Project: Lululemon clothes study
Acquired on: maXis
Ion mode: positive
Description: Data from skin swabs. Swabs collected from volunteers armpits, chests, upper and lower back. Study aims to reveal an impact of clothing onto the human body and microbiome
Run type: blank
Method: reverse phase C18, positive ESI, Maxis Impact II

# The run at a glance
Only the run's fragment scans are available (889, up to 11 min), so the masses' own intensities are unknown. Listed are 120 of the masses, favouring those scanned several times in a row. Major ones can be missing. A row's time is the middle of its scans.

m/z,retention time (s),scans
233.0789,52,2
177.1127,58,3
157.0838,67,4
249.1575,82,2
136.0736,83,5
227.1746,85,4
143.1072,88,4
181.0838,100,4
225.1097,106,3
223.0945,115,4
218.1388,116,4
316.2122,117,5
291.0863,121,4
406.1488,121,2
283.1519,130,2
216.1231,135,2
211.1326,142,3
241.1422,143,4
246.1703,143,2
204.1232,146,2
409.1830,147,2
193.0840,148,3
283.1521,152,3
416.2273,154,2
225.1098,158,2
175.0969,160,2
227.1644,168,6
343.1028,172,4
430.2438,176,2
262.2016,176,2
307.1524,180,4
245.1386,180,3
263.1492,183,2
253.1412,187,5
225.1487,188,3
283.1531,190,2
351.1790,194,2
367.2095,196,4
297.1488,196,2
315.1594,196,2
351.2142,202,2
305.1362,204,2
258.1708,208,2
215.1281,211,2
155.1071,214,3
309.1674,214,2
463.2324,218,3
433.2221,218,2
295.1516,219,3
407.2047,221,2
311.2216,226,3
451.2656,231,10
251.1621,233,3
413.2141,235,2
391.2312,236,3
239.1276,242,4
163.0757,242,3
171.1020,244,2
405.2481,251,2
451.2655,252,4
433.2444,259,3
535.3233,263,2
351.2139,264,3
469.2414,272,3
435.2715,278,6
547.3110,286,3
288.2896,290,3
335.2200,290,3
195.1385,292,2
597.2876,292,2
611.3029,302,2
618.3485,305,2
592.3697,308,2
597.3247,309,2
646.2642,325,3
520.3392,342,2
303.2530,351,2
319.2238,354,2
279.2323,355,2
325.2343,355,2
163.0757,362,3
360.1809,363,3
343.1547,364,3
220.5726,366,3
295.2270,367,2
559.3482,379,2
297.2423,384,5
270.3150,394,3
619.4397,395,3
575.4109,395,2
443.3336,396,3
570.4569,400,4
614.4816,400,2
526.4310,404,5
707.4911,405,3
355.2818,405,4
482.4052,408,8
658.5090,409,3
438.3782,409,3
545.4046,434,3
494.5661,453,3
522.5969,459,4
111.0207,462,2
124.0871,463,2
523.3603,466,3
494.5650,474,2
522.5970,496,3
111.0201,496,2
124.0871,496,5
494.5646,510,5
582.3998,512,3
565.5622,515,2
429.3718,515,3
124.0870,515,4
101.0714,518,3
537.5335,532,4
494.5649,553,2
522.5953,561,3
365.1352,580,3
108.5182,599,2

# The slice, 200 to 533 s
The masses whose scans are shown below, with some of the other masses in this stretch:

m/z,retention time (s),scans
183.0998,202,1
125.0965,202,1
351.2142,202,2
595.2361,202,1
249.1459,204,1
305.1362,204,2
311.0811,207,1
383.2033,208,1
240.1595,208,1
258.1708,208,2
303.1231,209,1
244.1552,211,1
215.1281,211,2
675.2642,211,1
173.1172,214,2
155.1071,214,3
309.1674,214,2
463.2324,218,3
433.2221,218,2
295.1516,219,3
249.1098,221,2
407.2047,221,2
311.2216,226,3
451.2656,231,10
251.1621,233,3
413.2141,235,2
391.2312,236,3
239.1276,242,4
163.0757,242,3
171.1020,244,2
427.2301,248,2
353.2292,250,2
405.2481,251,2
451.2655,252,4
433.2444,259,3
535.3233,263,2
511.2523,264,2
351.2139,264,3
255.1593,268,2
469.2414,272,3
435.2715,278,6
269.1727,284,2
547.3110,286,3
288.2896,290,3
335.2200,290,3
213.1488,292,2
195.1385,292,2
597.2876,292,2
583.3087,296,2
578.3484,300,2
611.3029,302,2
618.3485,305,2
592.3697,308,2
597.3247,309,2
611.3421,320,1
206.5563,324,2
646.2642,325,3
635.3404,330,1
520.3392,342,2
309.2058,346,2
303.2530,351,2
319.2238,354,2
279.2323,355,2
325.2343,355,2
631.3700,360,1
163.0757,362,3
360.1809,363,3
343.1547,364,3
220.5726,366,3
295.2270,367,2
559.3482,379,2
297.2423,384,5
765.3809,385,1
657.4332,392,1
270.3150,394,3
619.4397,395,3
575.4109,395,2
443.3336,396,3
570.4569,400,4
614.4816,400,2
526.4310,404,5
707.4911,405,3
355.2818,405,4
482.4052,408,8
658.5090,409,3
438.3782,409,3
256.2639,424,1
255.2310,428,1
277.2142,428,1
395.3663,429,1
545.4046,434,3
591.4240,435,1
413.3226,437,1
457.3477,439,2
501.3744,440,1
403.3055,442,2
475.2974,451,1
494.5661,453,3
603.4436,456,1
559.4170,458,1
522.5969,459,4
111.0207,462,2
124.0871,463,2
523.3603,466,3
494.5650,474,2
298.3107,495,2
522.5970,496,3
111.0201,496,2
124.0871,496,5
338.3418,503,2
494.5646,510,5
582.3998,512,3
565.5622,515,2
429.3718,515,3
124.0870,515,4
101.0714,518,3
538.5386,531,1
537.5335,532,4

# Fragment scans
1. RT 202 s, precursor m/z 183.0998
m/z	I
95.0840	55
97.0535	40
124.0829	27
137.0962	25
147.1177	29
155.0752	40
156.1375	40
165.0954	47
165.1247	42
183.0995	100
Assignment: Ion formula probably C10H15O3+. This scan alone may not settle the call. Some main peaks are unassigned, so the spectrum may be mixed.

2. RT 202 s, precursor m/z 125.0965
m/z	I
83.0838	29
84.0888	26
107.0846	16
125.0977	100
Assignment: Ion C8H13O+, likely [M+H]+ of C8H12O; structure open.
Peak assignments:
  83.0838 = C6H11+ (loss of C2H2O)
  107.0846 = C8H11+ (loss of H2O)
  125.0977 = precursor
Structure candidates for C8H12O [M+H]+, most likely first:
  0.28 4-ethenyl-2-methylcyclopentan-1-one, C=CC1CC(=O)C(C)C1
  0.08 1-(3-methylidenecyclopentyl)ethanone, C=C1CCC(C(C)=O)C1
  0.06 Trans, trans-3,5-Octadien-2-one, CCC=CC=CC(C)=O
  0.58 something else

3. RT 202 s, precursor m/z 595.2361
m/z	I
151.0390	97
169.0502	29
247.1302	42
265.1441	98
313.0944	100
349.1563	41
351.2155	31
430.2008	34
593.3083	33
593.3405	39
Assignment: Ion formula probably C29H39O13+.
Peak assignments:
  151.0390 = C8H7O3+
  169.0502 = C8H9O4+
  247.1302 = C15H19O3+
  265.1441 = C15H21O4+
  313.0944 = C14H17O8+
  351.2155 = C20H31O5+
Structure candidates for C29H38O13 [M+H]+, most likely first:
  0.19 COc1cc(C(=O)OCC2OC(OC3CC4(C)COC(C)(C3)C4(O)C=CC(C)=CC(=O)O)C(O)C(O)C2O)ccc1O
  0.81 something else

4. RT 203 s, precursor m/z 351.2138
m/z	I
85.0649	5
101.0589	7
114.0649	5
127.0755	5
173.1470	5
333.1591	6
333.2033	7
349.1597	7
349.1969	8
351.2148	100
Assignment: Ion formula probably C20H31O5+. This scan alone may not settle the call.

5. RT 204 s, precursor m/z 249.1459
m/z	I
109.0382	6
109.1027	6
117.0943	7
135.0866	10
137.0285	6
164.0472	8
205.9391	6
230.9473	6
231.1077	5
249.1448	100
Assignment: Ion formula probably C13H22NaO3+. This ion alone may not settle the call.

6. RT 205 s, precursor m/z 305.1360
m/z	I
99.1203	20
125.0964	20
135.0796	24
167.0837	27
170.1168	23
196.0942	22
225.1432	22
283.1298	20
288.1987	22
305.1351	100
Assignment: Ion formula probably C15H22NaO5+. This ion alone may not settle the call. Some main peaks are unassigned, so the spectrum may be mixed.

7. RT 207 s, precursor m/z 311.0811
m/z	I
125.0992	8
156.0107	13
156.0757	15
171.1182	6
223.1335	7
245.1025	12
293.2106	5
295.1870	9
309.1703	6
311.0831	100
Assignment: Tentatively Sulfadimethoxine, COc1cc(NS(=O)(=O)c2ccc(N)cc2)nc(OC)n1 (C12H14N4O4S, [M+H]+).

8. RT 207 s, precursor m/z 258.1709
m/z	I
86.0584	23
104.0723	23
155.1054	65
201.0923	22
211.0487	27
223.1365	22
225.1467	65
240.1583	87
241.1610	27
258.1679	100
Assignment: Ion formula probably C13H24NO4+. This scan alone may not settle the call.

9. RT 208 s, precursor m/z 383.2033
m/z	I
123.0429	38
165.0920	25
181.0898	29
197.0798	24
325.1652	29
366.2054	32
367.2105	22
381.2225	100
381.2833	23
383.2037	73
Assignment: No confident match or formula.

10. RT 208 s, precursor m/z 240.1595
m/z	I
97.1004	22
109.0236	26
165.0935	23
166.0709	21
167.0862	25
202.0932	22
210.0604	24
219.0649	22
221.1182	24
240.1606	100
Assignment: Ion formula probably C13H22NO3+.

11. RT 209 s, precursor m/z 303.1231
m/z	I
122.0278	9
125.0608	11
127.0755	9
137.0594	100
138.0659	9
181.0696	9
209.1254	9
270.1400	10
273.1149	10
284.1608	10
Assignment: Ion formula probably C17H19O5+.
Peak assignments:
  125.0608 = C7H9O2+
  127.0755 = C7H11O2+
  137.0594 = C8H9O2+
  273.1149 = C16H17O4+ (loss of CH2O)

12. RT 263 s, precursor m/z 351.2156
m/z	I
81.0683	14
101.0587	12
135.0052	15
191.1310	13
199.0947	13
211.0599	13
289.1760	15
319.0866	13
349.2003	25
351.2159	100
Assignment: Ion formula probably C20H31O5+. This scan alone may not settle the call.

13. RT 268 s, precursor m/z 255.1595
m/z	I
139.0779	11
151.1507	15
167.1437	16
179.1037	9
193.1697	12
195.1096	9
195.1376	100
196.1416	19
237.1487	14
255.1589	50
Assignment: Ion C14H23O4+, likely [M+H]+ of C14H22O4; structure open.
Peak assignments:
  167.1437 = C11H19O+ (loss of C3H4O3)
  195.1376 = C12H19O2+ (loss of C2H4O2)
  237.1487 = C14H21O3+ (loss of H2O)
  255.1589 = precursor

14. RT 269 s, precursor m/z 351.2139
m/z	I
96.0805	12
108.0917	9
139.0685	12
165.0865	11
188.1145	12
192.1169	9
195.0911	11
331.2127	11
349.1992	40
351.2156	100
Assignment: Ion formula probably C20H31O5+. This scan alone may not settle the call.

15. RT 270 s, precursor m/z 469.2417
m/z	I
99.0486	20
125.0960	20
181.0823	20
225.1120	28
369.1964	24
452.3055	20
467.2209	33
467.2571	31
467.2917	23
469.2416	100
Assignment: Ion formula probably C22H38NaO9+. This ion alone may not settle the call.

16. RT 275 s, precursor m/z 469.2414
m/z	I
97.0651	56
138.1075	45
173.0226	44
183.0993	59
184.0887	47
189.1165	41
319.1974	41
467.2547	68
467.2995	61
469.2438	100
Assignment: Ion formula probably C22H38NaO9+. This ion alone may not settle the call.

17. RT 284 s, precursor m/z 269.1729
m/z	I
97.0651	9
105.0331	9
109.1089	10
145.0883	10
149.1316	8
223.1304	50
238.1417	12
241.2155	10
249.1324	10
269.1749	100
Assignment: Tentative formulas, best first: C15H25O4+ 0.14. Losses from the precursor: C2H6O to 223.1304.

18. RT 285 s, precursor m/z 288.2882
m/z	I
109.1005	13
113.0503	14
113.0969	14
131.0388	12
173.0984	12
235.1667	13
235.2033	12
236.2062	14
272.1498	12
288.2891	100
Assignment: Ion formula probably C17H38NO2+. This scan alone may not settle the call.

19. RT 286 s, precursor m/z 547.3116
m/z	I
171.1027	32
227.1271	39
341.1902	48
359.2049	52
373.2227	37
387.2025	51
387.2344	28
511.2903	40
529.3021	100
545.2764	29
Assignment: Tentative formulas, best first: C27H47O11+ 0.77; C28H43N4O7+ 0.15. If right, neutral C27H46O11, [M+H]+. Under C27H47O11+: assigned product ions: 529.3021 C27H45O10+, 511.2903 C27H43O9+, 387.2344 C20H35O7+, 387.2025 C19H31O8+, 373.2227 C19H33O7+, 359.2049 C18H31O7+, 227.1271 C12H19O4+, 171.1027 C9H15O3+. Losses from the precursor: H2O to 529.3021, 2 H2O to 511.2903.

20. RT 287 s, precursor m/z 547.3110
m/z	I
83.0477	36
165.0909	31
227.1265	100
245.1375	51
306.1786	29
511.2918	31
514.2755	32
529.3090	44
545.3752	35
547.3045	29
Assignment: Losses from the precursor: 2 H2O to 511.2918.

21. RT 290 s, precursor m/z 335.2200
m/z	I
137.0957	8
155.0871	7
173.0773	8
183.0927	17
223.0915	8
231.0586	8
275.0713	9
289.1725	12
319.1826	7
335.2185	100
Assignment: Ion formula probably C20H31O4+. This scan alone may not settle the call.

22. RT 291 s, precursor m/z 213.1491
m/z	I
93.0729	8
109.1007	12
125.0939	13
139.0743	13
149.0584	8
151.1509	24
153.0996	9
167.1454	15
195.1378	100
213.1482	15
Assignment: The ion is C12H21O3+. This scan alone may not settle the call.
Peak assignments:
  109.1007 = C8H13+
  139.0743 = C8H11O2+ (loss of C4H10O)
  195.1378 = C12H19O2+ (loss of H2O)
  213.1482 = precursor

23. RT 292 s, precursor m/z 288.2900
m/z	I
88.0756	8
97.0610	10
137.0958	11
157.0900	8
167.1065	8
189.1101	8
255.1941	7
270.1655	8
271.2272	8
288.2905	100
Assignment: Ion formula probably C17H38NO2+. This scan alone may not settle the call.

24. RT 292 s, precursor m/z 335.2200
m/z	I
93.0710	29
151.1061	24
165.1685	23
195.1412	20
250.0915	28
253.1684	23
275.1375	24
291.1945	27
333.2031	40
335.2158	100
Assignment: Fragments with one fitting formula: 151.1061 C5H15N2O3+, 93.0710 C7H9+.

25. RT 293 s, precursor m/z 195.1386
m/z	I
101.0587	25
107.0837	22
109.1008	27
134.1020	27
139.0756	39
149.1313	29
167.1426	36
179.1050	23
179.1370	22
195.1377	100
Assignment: Ion formula probably C12H19O2+.
Peak assignments:
  101.0587 = C5H9O2+ (loss of C7H10)
  107.0837 = C8H11+ (loss of C4H8O2)
  109.1008 = C8H13+ (loss of C4H6O2)
  139.0756 = C8H11O2+ (loss of C4H8)
  149.1313 = C11H17+ (loss of CH2O2)
  167.1426 = C11H19O+ (loss of CO)
  179.1050 = C11H15O2+ (loss of CH4)
  195.1377 = precursor
Structure candidates for C12H18O2 [M+H]+, most likely first:
  0.15 8-Ocimenyl acetate, C=CC(C)=CCC=C(C)COC(C)=O
  0.06 5,9-dimethyldeca-2,4,8-trienoic acid, CC(C)=CCCC(C)=CC=CC(=O)O
  0.06 4,4,7,7-tetramethyl-5,6-dihydro-3H-1-benzofuran-2-one, CC1(C)CCC(C)(C)C2=C1CC(=O)O2
  0.03 5,9-dimethyldeca-3,4,8-trienoic acid, CC(=C=CCC(=O)O)CCC=C(C)C
  0.70 something else

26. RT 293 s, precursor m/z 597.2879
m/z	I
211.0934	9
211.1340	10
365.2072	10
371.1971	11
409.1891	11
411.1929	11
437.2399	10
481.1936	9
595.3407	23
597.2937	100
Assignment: The ion is C28H46NaO12+. Class: Glycerolipids. This ion alone may not settle the call.
Peak assignments:
  211.0934 = C9H16NaO4+
  211.1340 = C12H19O3+
  409.1891 = C21H29O8+
  597.2937 = precursor

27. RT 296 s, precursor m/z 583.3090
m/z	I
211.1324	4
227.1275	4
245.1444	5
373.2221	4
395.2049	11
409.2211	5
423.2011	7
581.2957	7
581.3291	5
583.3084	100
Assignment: Ion formula probably C28H48NaO11+.
Peak assignments:
  423.2011 = C20H32NaO8+
  583.3084 = precursor

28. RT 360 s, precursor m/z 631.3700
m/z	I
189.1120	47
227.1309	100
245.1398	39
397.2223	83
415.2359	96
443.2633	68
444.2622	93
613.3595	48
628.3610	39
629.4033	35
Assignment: Tentative formulas, best first: C33H51N4O8+ 0.11. Losses from the precursor: H2O to 613.3595.

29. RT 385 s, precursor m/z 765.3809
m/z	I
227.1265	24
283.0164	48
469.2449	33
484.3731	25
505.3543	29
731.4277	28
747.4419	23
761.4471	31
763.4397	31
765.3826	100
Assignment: Likely the lipid PI 25:1;O2 (C34H63O15P, [M+Na]+). This ion alone may not settle the call.

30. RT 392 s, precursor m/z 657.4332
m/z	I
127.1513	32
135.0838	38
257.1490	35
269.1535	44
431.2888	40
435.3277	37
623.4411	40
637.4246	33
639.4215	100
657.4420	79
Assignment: Losses from the precursor: H2O to 639.4215, HF to 637.4246, H2S to 623.4411.

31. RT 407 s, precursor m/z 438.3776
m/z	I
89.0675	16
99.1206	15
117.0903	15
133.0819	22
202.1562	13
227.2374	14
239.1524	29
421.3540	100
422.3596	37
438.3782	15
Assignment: The ion is C23H52NO6+. This ion alone may not settle the call.

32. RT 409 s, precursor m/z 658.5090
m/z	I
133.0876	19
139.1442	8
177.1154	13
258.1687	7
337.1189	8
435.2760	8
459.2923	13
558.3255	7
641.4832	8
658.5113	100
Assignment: Ion formula probably C33H72NO11+. This scan alone may not settle the call.

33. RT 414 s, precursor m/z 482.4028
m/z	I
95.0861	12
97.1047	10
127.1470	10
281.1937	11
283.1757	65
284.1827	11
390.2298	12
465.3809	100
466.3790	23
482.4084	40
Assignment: Ion formula probably C25H56NO7+. Class: Organooxygen compounds. This scan alone may not settle the call.
Peak assignments:
  95.0861 = C7H11+
  127.1470 = C9H19+
  281.1937 = C13H29O6+
  283.1757 = C12H27O7+
  465.3809 = C25H53O7+ (loss of NH3)
  466.3790 = C24H52NO7+ (loss of CH4)
  482.4084 = precursor

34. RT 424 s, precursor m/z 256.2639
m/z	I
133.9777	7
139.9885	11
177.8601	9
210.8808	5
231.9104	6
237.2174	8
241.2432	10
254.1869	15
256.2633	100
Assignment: Ion formula probably C16H34NO+. This scan alone may not settle the call.

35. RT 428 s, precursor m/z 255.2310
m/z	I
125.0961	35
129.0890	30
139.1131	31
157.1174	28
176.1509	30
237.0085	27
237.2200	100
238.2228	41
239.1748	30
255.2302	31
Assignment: The ion is C16H31O2+. Some main peaks are unassigned, so the spectrum may be mixed.

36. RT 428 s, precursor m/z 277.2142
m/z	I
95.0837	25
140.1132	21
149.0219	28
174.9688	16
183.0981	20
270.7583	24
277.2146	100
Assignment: The ion is C16H30NaO2+. This ion alone may not settle the call.

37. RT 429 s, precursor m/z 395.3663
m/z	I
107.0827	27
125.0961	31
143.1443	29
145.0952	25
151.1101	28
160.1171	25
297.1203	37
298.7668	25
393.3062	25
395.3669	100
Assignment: Ion formula probably C29H47+. This scan alone may not settle the call. Some main peaks are unassigned, so the spectrum may be mixed.

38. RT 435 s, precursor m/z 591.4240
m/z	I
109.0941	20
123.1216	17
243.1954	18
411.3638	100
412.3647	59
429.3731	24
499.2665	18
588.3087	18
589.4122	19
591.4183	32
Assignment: Ion formula probably C35H59O7+.

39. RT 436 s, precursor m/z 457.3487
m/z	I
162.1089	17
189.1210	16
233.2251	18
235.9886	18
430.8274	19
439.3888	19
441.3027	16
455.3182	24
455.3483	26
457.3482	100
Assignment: Ion formula probably C24H50NaO6+. This ion alone may not settle the call. Some main peaks are unassigned, so the spectrum may be mixed.

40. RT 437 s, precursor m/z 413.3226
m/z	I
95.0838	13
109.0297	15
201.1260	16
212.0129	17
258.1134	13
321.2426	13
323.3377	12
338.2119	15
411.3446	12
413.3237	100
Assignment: Ion formula probably C22H46NaO5+. This ion alone may not settle the call.

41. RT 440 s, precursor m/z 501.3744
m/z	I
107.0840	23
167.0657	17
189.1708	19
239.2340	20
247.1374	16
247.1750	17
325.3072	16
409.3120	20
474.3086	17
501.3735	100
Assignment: Ion formula probably C26H54NaO7+. This ion alone may not settle the call. Some main peaks are unassigned, so the spectrum may be mixed.

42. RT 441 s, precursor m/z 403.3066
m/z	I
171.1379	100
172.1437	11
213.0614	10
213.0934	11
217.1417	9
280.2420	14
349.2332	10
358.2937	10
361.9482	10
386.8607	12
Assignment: Tentatively Triethylene glycol bis(2-ethylhexanoate), CCCCC(CC)C(=O)OCCOCCOCCOC(=O)C(CC)CCCC or a related isomer (C22H42O6, [M+H]+).
Peak assignments:
  171.1379 = C10H19O2+
  217.1417 = C11H21O4+
Structure candidates for C22H42O6 [M+H]+, most likely first:
  0.18 Triethylene glycol bis(2-ethylhexanoate), CCCCC(CC)C(=O)OCCOCCOCCOC(=O)C(CC)CCCC
  0.82 something else

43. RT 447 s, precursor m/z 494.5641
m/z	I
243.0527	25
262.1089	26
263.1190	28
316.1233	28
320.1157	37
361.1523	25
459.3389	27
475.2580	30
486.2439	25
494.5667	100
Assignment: Ion formula probably C34H72N+. This scan alone may not settle the call. Some main peaks are unassigned, so the spectrum may be mixed.

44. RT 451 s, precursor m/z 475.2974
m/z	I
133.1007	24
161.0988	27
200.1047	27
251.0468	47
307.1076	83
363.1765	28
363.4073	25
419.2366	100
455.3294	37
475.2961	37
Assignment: Ion formula probably C28H44O4P+. Some main peaks are unassigned, so the spectrum may be mixed.

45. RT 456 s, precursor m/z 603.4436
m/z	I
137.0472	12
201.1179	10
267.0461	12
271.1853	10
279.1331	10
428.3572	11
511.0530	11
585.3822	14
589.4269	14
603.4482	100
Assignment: Ion formula probably C31H64NaO9+. This ion alone may not settle the call.

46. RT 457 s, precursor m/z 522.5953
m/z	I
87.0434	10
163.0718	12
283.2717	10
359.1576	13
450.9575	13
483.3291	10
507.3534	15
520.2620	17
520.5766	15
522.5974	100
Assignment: Ion formula probably C36H76N+. This scan alone may not settle the call.

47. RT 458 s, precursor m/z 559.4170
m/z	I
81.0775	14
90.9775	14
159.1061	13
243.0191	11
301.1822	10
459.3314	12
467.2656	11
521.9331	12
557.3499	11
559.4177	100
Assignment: The ion is C29H60NaO8+. This ion alone may not settle the call.

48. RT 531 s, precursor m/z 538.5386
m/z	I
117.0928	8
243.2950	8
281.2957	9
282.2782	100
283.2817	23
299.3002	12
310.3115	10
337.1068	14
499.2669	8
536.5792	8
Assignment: Ion formula probably C34H69N2O2+. The selected precursor is its M+1 isotope peak.

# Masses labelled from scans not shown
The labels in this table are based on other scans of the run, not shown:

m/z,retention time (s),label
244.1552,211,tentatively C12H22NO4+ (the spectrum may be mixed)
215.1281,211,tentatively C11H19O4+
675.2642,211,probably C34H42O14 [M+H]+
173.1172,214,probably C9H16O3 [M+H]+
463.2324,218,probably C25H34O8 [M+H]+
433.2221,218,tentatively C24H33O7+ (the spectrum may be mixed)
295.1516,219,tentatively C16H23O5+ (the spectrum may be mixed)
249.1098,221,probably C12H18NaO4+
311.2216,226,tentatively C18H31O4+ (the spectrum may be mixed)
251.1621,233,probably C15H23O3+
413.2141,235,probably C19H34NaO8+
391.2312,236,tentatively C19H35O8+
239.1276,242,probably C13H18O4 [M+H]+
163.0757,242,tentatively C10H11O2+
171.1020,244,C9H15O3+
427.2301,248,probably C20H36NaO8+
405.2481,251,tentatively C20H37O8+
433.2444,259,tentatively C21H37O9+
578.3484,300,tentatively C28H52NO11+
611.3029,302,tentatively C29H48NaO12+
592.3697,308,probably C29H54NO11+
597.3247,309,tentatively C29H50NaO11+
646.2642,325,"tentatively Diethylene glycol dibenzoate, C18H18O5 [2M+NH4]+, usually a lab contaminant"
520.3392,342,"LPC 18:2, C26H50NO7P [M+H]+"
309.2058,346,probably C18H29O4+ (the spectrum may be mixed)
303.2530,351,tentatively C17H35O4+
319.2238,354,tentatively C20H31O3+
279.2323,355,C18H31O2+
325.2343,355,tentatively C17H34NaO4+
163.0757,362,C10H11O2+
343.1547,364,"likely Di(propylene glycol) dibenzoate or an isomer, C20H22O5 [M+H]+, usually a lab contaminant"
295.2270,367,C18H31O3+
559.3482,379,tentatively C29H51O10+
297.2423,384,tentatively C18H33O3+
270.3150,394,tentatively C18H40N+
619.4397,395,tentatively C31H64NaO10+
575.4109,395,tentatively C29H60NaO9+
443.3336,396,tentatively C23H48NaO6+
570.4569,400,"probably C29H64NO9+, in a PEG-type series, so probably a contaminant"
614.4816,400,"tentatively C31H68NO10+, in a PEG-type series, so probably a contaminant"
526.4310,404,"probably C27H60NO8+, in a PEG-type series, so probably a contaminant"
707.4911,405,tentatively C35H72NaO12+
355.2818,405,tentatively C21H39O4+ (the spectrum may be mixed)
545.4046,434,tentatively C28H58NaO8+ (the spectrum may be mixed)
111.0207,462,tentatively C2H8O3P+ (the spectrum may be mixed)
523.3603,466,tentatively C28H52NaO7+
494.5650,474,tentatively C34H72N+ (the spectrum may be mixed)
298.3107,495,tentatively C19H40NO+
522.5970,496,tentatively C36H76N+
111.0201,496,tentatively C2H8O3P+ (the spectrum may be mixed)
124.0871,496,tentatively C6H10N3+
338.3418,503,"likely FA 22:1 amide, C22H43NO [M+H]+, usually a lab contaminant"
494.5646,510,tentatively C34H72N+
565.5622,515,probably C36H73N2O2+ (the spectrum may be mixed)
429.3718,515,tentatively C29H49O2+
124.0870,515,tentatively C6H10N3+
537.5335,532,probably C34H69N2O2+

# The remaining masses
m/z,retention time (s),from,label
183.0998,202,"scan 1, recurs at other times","tentatively C10H15O3+ (the spectrum may be mixed) (perhaps background, or a peak's tail)"
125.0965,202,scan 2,probably C8H12O [M+H]+
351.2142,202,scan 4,tentatively C20H31O5+
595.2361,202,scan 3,tentatively C29H39O13+
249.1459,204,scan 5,tentatively C13H22NaO3+
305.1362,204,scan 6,tentatively C15H22NaO5+ (the spectrum may be mixed)
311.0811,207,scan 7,"tentatively Sulfadimethoxine, C12H14N4O4S [M+H]+, often an added standard"
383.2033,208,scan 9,unknown
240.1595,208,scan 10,tentatively C13H22NO3+
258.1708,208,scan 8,tentatively C13H24NO4+
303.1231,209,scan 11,tentatively C17H19O5+
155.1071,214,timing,probably [M+H-H2O]+ of the molecule that gives 173.1172 (C9H16O3)
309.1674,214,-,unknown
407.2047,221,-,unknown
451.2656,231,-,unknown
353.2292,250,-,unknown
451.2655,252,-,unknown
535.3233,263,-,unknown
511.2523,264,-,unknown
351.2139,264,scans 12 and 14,tentatively C20H31O5+
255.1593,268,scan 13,probably C14H22O4 [M+H]+
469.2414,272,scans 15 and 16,tentatively C22H38NaO9+
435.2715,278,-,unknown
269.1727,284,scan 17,unknown
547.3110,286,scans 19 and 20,unknown
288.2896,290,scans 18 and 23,tentatively C17H38NO2+
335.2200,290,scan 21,tentatively C20H31O4+
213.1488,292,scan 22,probably C12H21O3+
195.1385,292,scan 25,tentatively C12H19O2+
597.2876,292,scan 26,probably C28H46NaO12+
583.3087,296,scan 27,tentatively C28H48NaO11+
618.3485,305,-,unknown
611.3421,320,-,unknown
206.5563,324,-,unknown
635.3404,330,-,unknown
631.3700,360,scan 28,unknown
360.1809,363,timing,"probably [M+NH4]+ of the molecule that gives 343.1547 (likely Di(propylene glycol) dibenzoate or an isomer), usually a lab contaminant"
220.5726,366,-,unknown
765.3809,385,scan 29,"likely PI 25:1;O2, C34H63O15P [M+Na]+"
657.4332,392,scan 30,unknown
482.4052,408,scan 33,"tentatively C25H56NO7+, in a PEG-type series, so probably a contaminant"
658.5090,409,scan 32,"tentatively C33H72NO11+, in a PEG-type series, so probably a contaminant"
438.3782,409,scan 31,"probably C23H52NO6+, in a PEG-type series, so probably a contaminant"
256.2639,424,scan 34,tentatively C16H34NO+
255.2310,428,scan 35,probably C16H31O2+ (the spectrum may be mixed)
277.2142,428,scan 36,probably C16H30NaO2+
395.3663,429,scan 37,tentatively C29H47+ (the spectrum may be mixed)
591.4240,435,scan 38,tentatively C35H59O7+
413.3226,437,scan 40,tentatively C22H46NaO5+
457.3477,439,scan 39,tentatively C24H50NaO6+ (the spectrum may be mixed)
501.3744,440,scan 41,tentatively C26H54NaO7+ (the spectrum may be mixed)
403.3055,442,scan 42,"tentatively Triethylene glycol bis(2-ethylhexanoate) or an isomer, C22H42O6 [M+H]+, usually a lab contaminant"
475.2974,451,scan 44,tentatively C28H44O4P+ (the spectrum may be mixed)
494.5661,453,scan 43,tentatively C34H72N+ (the spectrum may be mixed)
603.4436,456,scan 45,tentatively C31H64NaO9+
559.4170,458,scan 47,probably C29H60NaO8+
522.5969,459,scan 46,tentatively C36H76N+
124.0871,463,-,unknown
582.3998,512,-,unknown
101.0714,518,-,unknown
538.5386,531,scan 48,perhaps an isotope peak of C34H69N2O2+

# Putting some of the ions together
- At 214 s, 2 masses probably come from one molecule, C9H16O3: 173.1172 [M+H]+ and 155.1071 [M+H-H2O]+.
- At 364 s, 2 masses probably come from one molecule, likely Di(propylene glycol) dibenzoate or an isomer (C20H22O5), usually a lab contaminant: 343.1547 [M+H]+ and 360.1809 [M+NH4]+.